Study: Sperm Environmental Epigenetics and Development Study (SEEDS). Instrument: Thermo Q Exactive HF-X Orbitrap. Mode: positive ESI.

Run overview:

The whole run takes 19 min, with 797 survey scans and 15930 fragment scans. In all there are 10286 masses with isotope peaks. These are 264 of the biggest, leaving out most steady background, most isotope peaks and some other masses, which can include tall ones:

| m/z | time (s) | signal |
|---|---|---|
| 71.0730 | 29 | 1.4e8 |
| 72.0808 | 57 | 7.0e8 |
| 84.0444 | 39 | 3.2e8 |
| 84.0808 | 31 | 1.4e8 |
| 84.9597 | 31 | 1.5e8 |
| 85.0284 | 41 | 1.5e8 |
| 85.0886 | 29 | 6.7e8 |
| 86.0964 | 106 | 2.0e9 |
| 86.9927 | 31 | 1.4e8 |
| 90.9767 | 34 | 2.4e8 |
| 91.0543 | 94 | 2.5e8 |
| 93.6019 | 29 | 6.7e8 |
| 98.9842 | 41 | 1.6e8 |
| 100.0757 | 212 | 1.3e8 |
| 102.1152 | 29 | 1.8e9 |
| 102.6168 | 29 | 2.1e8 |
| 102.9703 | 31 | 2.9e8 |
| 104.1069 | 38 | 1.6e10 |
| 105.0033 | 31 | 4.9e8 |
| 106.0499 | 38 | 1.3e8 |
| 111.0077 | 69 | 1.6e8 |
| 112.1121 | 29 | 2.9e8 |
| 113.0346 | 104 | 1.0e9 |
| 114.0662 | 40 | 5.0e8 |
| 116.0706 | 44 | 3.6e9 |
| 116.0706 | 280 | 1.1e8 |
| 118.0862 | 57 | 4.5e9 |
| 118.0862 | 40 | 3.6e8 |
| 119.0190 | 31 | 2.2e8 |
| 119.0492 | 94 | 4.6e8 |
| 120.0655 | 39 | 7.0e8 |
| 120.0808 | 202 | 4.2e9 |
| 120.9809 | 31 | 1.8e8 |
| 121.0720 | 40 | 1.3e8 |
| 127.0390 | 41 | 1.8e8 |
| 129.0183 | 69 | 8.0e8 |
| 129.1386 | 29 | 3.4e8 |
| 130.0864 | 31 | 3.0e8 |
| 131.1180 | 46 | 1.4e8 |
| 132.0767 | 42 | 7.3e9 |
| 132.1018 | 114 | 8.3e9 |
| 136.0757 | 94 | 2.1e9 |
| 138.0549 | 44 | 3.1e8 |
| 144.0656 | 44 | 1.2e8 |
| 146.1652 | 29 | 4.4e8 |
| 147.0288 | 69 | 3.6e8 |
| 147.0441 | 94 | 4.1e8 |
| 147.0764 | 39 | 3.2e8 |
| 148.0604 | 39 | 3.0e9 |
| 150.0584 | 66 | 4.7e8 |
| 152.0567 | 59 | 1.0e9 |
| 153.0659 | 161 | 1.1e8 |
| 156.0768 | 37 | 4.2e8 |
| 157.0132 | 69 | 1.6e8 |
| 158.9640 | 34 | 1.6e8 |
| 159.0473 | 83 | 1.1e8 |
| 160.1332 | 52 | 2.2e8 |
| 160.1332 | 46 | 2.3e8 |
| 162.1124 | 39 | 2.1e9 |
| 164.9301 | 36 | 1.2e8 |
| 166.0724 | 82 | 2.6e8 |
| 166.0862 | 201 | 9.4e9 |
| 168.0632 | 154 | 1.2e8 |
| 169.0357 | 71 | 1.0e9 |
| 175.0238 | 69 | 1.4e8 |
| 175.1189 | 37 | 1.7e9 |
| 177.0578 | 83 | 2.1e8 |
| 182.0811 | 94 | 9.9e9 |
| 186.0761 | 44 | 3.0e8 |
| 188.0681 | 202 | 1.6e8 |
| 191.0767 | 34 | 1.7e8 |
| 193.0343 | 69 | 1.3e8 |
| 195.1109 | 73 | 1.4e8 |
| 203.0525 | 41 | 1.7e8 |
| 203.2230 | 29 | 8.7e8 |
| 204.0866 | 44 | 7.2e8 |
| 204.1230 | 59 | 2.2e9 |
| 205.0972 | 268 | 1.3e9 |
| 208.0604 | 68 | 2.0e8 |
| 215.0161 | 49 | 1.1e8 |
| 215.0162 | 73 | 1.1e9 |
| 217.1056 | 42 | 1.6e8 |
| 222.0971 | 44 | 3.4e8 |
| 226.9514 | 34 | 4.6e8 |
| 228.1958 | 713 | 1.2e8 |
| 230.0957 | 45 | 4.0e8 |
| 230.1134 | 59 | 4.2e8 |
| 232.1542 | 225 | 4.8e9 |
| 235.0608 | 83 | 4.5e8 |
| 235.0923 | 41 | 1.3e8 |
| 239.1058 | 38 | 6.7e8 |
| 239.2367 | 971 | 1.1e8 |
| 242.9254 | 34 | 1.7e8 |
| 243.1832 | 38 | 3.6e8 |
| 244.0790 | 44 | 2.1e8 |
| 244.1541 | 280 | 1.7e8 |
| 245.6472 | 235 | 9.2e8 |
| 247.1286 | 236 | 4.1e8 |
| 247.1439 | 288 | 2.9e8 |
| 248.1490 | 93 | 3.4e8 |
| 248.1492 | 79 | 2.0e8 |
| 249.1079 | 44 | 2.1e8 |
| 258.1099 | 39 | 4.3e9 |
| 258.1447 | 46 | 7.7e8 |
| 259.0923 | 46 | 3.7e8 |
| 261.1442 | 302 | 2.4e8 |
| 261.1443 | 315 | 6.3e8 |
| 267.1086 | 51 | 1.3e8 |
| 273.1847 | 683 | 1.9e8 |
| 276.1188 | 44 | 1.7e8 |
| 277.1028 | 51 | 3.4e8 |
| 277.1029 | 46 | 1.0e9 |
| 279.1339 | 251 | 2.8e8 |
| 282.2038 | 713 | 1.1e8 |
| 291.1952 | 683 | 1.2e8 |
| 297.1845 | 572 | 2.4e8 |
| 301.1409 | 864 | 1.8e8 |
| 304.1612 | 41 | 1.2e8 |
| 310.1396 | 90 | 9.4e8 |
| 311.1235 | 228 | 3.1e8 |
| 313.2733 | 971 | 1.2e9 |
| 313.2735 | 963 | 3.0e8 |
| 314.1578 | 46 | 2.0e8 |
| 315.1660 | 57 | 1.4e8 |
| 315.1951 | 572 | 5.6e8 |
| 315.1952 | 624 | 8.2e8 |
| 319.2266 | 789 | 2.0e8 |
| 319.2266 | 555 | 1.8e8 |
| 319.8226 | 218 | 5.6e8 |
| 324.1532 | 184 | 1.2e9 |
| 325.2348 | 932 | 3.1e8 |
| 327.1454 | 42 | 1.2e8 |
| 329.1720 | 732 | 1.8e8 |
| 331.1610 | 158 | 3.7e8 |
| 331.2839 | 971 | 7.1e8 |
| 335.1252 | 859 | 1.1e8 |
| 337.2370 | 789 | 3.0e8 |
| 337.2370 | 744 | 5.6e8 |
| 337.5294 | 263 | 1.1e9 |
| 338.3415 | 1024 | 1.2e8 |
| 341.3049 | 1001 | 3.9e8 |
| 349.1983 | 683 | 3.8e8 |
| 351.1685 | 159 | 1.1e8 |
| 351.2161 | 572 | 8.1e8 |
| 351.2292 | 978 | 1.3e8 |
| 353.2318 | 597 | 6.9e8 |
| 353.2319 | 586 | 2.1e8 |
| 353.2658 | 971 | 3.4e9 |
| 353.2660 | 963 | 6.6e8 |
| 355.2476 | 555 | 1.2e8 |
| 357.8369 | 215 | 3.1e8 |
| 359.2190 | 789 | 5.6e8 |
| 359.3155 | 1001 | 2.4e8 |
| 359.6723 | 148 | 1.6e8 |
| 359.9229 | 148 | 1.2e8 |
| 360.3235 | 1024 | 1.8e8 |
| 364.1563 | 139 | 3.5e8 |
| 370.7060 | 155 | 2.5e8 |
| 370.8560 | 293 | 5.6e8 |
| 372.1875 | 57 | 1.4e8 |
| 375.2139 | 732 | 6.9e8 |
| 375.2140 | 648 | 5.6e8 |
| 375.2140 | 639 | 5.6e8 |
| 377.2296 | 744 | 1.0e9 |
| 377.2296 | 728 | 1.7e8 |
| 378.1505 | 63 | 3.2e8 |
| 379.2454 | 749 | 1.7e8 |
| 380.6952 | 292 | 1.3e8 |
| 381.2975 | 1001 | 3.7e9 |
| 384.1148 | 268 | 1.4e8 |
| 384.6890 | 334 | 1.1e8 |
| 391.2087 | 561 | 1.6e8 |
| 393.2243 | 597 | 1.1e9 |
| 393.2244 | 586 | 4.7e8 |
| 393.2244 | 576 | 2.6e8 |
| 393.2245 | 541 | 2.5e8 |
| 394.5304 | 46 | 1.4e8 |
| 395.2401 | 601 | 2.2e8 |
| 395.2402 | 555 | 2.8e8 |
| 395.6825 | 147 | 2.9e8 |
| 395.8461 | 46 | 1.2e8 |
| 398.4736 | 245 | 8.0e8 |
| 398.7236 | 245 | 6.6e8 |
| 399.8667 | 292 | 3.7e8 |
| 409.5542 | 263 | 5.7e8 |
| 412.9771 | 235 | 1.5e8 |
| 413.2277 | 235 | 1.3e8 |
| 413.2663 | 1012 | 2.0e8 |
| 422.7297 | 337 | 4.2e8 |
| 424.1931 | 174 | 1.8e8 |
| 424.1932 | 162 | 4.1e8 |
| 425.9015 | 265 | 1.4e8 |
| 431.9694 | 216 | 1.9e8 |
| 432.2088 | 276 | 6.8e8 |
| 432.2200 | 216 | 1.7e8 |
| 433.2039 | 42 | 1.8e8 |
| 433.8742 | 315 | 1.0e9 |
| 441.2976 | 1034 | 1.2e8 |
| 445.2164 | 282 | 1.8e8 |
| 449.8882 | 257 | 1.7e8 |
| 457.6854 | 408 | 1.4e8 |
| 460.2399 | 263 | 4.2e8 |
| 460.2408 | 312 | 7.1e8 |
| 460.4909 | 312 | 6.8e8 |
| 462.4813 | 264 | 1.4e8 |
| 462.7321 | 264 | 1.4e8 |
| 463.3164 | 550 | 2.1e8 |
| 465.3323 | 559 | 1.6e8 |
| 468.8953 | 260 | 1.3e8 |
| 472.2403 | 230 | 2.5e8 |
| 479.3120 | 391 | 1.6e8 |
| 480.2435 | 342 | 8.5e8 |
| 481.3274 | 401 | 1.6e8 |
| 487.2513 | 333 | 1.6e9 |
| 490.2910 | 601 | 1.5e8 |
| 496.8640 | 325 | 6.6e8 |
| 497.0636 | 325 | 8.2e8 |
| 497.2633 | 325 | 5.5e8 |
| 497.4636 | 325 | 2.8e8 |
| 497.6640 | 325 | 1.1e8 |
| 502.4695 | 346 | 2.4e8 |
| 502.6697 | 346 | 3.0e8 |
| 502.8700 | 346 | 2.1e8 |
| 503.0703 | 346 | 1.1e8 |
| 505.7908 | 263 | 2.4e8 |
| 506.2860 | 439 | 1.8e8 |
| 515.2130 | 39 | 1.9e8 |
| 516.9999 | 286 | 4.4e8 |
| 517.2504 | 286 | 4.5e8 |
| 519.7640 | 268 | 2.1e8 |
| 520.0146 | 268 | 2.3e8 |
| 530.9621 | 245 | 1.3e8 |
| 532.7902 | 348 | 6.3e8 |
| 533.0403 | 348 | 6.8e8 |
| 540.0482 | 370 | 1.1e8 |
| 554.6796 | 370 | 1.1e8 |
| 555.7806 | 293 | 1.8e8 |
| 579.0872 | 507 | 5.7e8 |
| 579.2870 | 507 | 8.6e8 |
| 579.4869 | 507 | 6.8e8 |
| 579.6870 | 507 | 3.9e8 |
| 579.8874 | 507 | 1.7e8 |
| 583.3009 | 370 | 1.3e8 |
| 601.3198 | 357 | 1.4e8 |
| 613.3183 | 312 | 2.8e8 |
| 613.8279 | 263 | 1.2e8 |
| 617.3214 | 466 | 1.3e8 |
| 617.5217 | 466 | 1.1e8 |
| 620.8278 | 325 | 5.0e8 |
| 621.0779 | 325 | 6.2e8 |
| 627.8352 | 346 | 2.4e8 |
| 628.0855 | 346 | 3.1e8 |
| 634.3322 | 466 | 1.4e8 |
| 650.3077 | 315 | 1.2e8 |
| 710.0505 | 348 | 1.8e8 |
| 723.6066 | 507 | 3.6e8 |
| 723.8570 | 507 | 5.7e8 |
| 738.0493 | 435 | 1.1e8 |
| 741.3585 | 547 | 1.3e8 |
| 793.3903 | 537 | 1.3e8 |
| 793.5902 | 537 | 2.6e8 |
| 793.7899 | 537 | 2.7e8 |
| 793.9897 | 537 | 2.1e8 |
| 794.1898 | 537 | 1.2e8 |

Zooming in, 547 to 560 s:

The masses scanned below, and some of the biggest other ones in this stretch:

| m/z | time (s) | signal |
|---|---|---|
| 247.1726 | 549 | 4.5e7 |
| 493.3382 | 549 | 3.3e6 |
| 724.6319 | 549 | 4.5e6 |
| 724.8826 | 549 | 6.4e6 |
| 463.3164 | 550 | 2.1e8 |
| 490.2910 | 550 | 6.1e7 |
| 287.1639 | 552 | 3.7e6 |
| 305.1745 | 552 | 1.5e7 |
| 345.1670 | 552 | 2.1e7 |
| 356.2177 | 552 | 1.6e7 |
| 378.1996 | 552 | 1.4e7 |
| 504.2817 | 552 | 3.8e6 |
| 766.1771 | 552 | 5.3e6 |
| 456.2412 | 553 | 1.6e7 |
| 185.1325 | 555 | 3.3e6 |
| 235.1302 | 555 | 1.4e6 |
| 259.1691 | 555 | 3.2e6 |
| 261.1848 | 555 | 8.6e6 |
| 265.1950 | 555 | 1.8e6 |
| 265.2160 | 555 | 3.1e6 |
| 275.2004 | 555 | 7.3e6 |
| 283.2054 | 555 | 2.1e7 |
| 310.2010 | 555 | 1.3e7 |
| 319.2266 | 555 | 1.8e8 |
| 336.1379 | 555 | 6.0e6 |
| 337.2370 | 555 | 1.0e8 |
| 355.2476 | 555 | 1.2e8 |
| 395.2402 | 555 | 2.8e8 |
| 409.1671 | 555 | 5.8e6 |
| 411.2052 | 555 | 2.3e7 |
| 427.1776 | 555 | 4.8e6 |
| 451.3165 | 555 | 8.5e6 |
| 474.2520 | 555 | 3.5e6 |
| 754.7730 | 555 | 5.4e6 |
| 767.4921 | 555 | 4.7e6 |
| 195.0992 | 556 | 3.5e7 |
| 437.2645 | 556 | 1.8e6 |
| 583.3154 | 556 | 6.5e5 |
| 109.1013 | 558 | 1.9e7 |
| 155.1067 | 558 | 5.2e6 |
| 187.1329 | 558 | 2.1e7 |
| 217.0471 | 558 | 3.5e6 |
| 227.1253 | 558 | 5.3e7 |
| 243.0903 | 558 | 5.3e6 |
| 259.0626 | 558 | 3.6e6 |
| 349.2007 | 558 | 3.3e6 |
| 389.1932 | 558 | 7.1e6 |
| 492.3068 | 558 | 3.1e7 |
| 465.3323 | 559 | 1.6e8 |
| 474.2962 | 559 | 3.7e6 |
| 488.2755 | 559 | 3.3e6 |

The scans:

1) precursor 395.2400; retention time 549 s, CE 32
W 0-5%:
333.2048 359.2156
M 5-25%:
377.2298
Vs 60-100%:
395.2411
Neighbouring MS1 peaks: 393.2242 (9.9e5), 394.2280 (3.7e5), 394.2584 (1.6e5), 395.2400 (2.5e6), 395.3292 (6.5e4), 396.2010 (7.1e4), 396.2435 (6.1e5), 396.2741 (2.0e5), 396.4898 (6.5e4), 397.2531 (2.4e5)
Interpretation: Losses from the precursor: H2O to 377.2298. Composition C20H36NaO6+; not identified further. This scan alone may not settle the call. Estimated probability 0.95.

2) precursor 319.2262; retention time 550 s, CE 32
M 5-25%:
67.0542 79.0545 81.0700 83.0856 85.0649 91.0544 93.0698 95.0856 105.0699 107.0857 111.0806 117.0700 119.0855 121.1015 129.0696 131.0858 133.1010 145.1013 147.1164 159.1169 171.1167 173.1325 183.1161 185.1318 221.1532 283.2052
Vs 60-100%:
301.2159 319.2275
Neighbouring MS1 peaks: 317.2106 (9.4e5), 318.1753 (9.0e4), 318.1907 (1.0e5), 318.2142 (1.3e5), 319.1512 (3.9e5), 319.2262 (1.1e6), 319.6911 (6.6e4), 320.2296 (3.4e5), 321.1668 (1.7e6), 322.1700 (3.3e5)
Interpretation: Fragment formulas: 301.2159 C20H29O2+, 145.1013 C11H13+. Composition C20H31O3+; not identified further. Estimated probability 1.00.

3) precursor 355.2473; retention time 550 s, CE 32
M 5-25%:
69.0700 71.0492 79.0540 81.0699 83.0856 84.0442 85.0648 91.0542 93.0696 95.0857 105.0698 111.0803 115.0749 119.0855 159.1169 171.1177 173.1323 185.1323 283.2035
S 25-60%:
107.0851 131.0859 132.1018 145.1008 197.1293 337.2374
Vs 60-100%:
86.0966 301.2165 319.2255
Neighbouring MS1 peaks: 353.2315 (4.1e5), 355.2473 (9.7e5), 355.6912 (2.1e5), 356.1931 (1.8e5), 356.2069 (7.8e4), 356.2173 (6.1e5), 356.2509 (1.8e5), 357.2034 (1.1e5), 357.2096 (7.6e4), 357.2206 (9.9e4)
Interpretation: Losses from the precursor: H2O to 337.2374, 2 H2O to 319.2255, 3 H2O to 301.2165. Small ions: 145.1008 C11H13+, 132.1018 C6H14NO2+, 131.0859 C10H11+, 107.0851 C8H11+, 86.0966 C5H12N+. Often a marker: 86.0966 (leucine or isoleucine immonium); isomers are possible. No formula scored well. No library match.

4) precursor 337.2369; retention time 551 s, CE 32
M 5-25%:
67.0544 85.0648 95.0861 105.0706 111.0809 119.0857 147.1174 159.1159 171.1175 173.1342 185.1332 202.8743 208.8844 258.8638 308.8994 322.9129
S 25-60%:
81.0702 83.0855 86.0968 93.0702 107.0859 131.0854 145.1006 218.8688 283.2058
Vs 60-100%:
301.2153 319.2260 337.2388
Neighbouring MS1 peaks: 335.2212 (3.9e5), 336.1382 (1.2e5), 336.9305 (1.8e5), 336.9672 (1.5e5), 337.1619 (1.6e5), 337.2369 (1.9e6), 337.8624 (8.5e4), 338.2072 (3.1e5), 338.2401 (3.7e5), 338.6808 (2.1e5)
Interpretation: Losses from the precursor: H2O to 319.2260, 2 H2O to 301.2153, 3 H2O to 283.2058. Small ions: 131.0854 C10H11+, 107.0859 C8H11+, 93.0702 C7H9+, 86.0968 C5H12N+, 83.0855 C6H11+. Often a marker: 86.0968 (leucine or isoleucine immonium); isomers are possible. No formula scored well. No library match.

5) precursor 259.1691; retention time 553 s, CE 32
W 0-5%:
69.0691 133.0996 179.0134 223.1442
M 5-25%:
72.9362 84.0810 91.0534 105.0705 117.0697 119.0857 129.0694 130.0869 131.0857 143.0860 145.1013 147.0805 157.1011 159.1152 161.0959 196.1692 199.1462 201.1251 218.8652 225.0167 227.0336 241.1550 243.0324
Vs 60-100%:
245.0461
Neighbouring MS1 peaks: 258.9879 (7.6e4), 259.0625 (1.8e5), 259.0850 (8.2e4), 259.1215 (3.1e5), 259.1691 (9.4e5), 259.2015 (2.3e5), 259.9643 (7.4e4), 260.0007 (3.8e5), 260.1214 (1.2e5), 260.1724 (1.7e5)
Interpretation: Small ions: 145.1013 C11H13+, 143.0860 C11H11+, 131.0857 C10H11+, 119.0857 C9H11+, 84.0810 C5H10N+. No formula scored well. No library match. The spectrum may be mixed.

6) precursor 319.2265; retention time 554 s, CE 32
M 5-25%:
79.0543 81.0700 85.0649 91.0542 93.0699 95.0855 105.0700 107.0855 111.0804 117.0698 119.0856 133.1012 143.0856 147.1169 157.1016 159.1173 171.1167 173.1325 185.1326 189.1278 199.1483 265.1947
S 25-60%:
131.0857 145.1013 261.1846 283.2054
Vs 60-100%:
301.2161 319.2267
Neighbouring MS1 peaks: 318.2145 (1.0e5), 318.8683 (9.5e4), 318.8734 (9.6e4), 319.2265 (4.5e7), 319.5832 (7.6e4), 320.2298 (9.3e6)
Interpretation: Assigned product ions: 301.2161 C20H29O2+, 283.2054 C20H27O+, 261.1846 C17H25O2+, 145.1013 C11H13+. Composition C20H31O3+; not identified further. Estimated probability 1.00.

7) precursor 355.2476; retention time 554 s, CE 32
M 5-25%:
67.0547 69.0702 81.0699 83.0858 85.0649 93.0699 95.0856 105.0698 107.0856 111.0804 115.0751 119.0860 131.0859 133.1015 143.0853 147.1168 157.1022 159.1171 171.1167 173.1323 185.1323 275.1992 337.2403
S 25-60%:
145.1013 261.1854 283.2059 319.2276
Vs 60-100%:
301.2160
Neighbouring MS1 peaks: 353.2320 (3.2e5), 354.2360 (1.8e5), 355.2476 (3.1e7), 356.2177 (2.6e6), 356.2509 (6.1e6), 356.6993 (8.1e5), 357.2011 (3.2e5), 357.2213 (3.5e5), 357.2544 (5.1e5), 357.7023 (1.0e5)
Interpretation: Composition C20H35O5+; not identified further. Estimated probability 1.00.
Chance of each structure for C20H34O5 [M+H]+: CC1CCC2(CO)C(C(=O)O)=CCCC2C1(C)CCC(CO)CCO (6%); dinoprost, CCCCCC(O)C=CC1C(O)CC(O)C1CC=CCCCC(=O)O (5%); other (89%)

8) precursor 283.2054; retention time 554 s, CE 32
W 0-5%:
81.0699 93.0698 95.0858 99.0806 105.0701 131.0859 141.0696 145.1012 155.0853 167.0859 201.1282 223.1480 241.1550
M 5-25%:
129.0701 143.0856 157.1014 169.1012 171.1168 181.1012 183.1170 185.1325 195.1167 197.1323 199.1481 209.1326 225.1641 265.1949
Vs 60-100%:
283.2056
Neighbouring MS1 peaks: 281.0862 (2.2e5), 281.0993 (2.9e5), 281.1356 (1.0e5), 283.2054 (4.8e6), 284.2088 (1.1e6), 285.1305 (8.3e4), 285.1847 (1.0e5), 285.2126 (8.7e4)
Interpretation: Fragments: 265.1949 C20H25+, 209.1326 C16H17+, 185.1325 C14H17+, 183.1170 C14H15+, 171.1168 C13H15+, 143.0856 C11H11+. Composition C20H27O+; not identified further. Estimated probability 1.00.

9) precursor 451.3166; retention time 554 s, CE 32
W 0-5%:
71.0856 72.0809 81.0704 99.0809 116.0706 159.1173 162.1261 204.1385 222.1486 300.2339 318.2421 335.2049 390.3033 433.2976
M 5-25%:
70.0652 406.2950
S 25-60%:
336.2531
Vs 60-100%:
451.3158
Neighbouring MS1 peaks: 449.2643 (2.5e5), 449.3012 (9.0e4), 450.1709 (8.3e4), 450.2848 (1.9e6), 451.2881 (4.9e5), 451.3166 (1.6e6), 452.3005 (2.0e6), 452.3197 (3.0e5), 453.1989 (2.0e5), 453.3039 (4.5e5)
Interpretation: Fragment formulas: 406.2950 C24H40NO4+, 336.2531 C20H34NO3+, 318.2421 C20H32NO2+, 222.1486 C13H20NO2+, 116.0706 C5H10NO2+, 70.0652 C4H8N+. Ion formula probably C25H43N2O5+. Estimated probability 0.87.

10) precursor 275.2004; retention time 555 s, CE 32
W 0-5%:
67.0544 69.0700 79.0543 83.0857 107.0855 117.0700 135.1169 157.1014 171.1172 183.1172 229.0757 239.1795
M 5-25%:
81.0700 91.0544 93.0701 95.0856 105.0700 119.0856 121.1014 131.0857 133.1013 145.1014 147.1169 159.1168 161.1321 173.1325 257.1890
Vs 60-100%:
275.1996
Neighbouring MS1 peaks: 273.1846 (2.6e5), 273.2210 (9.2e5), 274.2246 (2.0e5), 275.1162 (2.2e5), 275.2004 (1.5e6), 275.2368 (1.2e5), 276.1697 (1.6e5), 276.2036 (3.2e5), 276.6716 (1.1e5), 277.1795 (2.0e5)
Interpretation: Composition C18H27O2+; not identified further. Estimated probability 1.00. Class: Fatty Acyls.

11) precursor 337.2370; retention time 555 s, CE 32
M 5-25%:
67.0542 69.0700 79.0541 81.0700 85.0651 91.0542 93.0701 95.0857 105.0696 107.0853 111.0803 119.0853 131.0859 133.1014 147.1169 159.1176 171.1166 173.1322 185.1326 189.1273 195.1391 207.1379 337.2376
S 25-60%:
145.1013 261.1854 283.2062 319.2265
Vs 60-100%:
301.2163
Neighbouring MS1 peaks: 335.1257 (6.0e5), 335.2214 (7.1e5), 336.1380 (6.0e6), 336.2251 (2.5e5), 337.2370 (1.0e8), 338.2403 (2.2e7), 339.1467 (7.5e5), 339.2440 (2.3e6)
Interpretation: Assigned product ions: 319.2265 C20H31O3+, 301.2163 C20H29O2+, 145.1013 C11H13+. Composition C20H33O4+; not identified further. Estimated probability 1.00.

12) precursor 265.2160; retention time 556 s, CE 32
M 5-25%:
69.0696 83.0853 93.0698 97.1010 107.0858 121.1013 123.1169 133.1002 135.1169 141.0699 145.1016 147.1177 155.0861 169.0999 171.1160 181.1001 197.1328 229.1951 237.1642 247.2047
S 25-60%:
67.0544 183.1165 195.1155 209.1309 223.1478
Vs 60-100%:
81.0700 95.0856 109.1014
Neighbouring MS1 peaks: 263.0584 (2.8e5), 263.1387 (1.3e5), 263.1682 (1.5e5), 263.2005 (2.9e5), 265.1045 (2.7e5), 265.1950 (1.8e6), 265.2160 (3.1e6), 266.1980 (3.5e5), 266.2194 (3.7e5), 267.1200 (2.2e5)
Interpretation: Peaks explained: 109.1014 C8H13+, 95.0856 C7H11+, 81.0700 C6H9+, 67.0544 C5H7+. Composition C17H29O2+; not identified further. Estimated probability 1.00.

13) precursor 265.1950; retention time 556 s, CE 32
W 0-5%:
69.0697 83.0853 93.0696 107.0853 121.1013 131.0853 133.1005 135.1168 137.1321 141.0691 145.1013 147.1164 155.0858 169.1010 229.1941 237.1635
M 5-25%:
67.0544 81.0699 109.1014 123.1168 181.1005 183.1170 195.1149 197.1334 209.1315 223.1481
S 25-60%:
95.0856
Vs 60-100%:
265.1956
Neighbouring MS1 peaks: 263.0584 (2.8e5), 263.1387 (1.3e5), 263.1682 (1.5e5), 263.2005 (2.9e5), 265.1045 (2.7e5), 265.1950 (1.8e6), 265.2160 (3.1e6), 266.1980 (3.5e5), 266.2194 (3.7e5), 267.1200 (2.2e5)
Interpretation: Assigned product ions: 95.0856 C7H11+, 81.0699 C6H9+. Composition C20H25+; not identified further. Estimated probability 0.92.

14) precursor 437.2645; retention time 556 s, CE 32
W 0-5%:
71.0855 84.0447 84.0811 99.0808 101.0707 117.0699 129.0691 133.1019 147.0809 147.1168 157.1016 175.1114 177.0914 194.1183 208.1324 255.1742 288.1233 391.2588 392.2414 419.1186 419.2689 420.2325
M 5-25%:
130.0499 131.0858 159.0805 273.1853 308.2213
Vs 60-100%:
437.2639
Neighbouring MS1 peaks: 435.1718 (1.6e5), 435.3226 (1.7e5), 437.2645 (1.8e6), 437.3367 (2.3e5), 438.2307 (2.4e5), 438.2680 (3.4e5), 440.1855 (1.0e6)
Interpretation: Fragments: 308.2213 C18H30NO3+, 273.1853 C18H25O2+, 175.1114 C12H15O+, 159.0805 C11H11O+, 131.0858 C10H11+, 130.0499 C5H8NO3+. Ion formula probably C23H37N2O6+. Estimated probability 0.78.

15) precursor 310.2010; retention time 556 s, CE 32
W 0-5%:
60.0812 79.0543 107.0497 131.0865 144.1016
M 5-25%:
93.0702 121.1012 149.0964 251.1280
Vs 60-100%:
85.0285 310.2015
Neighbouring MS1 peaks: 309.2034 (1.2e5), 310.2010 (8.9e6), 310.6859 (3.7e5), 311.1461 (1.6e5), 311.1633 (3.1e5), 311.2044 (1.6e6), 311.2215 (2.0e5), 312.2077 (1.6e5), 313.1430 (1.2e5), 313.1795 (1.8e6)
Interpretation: Peaks explained: 251.1280 C14H19O4+, 149.0964 C10H13O+, 121.1012 C9H13+, 93.0702 C7H9+, 85.0285 C4H5O2+, 79.0543 C6H7+. Lipid: CAR 10:3 (C17H27NO4, [M+H]+).

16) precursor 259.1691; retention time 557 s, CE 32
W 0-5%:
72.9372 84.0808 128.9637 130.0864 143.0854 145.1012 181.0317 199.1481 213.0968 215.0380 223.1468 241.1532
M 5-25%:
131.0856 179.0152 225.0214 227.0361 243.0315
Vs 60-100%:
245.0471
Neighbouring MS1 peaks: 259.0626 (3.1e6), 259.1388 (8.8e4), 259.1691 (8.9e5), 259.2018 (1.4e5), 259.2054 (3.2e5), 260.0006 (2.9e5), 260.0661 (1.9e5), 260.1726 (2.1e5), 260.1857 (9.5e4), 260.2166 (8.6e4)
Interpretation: Composition C17H23O2+; not identified further. This scan alone may not settle the call. Some main peaks are unassigned, so the spectrum may be mixed. The spectrum may be mixed.

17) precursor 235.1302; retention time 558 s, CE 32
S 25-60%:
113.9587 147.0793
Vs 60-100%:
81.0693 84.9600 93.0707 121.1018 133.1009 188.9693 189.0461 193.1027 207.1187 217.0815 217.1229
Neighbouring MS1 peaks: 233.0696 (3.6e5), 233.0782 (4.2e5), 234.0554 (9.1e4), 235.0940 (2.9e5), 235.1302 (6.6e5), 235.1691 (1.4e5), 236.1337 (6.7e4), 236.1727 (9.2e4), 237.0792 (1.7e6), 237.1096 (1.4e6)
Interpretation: Ion formula probably C12H20NaO3+. This scan alone may not settle the call.

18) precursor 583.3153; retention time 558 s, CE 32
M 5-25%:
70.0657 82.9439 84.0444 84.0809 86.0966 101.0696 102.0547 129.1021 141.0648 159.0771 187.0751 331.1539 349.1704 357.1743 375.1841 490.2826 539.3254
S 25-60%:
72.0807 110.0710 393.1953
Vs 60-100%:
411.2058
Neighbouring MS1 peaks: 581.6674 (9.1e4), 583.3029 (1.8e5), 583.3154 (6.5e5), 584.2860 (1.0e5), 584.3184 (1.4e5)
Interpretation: Losses from the precursor: CO2 to 539.3254. Small ions: 159.0771 C6H11N2O3+, 110.0710 C5H8N3+, 86.0966 C5H12N+, 84.0444 C4H6NO+, 72.0807 C4H10N+. Often a marker: 110.0710 (histidine immonium), 86.0966 (leucine or isoleucine immonium), 84.0444 (glutamate or glutamine fragment); isomers are possible. No formula scored well. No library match.

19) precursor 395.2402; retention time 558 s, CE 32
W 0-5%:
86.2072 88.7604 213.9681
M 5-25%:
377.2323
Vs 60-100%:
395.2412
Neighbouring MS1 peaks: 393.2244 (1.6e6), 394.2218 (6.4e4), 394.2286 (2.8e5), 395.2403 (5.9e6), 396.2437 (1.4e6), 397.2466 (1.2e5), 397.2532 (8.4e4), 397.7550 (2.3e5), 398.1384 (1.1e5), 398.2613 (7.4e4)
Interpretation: Composition C20H36NaO6+; not identified further. This scan alone may not settle the call.

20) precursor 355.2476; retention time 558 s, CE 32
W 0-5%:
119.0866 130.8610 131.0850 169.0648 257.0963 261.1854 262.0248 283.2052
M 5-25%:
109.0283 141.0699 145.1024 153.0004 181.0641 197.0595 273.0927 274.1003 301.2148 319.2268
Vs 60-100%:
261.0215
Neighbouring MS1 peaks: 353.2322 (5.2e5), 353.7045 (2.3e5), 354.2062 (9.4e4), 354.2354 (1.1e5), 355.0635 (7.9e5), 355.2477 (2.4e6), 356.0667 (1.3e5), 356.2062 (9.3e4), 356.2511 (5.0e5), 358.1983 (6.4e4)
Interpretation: Composition C20H35O5+; not identified further. This scan alone may not settle the call.

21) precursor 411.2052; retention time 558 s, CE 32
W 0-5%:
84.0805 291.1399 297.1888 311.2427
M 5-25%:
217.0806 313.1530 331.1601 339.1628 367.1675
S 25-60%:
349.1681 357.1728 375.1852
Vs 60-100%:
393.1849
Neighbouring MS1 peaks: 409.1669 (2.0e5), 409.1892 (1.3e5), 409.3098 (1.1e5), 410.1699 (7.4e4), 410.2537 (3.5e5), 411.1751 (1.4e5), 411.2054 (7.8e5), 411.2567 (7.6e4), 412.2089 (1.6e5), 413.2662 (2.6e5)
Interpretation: Losses from the precursor: 2 H2O to 375.1852, 3 H2O to 357.1728. No formula scored well. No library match.

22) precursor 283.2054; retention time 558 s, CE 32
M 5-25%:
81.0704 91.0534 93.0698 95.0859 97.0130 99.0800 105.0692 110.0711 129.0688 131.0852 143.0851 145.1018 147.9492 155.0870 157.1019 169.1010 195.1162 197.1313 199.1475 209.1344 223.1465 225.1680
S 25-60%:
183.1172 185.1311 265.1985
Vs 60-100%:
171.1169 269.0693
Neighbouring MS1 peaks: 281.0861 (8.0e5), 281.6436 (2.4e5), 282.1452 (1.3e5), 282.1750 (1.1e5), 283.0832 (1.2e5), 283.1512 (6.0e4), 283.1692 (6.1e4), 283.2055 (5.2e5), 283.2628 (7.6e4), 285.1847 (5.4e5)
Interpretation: Small ions: 171.1169 C13H15+, 169.1010 C13H13+, 145.1018 C11H13+, 143.0851 C11H11+, 95.0859 C7H11+. No formula scored well. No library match.

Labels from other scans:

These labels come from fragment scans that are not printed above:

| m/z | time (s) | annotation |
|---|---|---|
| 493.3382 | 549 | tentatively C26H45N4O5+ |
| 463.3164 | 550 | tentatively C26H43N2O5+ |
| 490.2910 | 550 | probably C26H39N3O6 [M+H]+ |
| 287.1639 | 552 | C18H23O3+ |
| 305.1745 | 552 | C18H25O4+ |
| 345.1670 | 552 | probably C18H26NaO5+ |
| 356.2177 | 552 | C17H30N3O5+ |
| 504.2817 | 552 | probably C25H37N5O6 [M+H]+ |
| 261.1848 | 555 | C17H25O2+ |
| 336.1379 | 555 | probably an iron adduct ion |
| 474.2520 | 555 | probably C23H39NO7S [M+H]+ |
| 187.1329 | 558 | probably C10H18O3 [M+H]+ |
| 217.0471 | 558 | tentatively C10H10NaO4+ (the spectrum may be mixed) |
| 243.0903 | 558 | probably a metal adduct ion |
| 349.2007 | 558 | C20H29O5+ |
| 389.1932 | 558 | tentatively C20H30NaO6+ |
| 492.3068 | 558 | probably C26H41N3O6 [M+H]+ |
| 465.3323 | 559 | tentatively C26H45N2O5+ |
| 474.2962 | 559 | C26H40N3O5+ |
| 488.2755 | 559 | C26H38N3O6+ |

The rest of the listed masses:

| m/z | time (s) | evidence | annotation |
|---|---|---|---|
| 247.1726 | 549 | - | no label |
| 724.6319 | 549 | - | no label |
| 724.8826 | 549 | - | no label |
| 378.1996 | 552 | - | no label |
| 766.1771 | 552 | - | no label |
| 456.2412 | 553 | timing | probably [M+H-H2O]+ of the molecule that gives 474.2520 (C23H39NO7S) |
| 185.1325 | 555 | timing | probably an in-source fragment of the molecule that gives 319.2266 (C20H31O3+) |
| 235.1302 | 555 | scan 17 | tentatively C12H20NaO3+ |
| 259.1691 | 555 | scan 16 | probably C17H23O2+ (the spectrum may be mixed) |
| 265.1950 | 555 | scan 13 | C20H25+ |
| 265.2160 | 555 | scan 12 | C17H29O2+ |
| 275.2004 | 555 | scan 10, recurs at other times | C18H27O2+ (perhaps background, or a peak's tail) |
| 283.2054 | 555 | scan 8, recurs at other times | C20H27O+ (perhaps background, or a peak's tail) |
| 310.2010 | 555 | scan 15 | CAR 10:3, C17H27NO4 [M+H]+ |
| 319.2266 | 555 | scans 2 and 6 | C20H31O3+ |
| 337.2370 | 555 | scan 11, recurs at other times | C20H33O4+ (perhaps background, or a peak's tail) |
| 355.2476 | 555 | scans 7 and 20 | C20H35O5+ |
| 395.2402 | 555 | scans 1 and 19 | probably C20H36NaO6+ |
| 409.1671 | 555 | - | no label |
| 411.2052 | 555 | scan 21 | no label |
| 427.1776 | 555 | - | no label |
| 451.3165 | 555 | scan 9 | tentatively C25H43N2O5+ |
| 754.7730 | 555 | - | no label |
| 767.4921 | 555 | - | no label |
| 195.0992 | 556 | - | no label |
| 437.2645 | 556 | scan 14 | tentatively C23H37N2O6+ |
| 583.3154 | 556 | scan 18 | no label |
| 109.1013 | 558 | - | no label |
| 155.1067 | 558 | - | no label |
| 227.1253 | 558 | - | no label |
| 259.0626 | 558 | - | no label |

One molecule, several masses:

- At 555 s, 2 masses probably come from one molecule, C23H39NO7S: 474.2520 [M+H]+ and 456.2412 [M+H-H2O]+.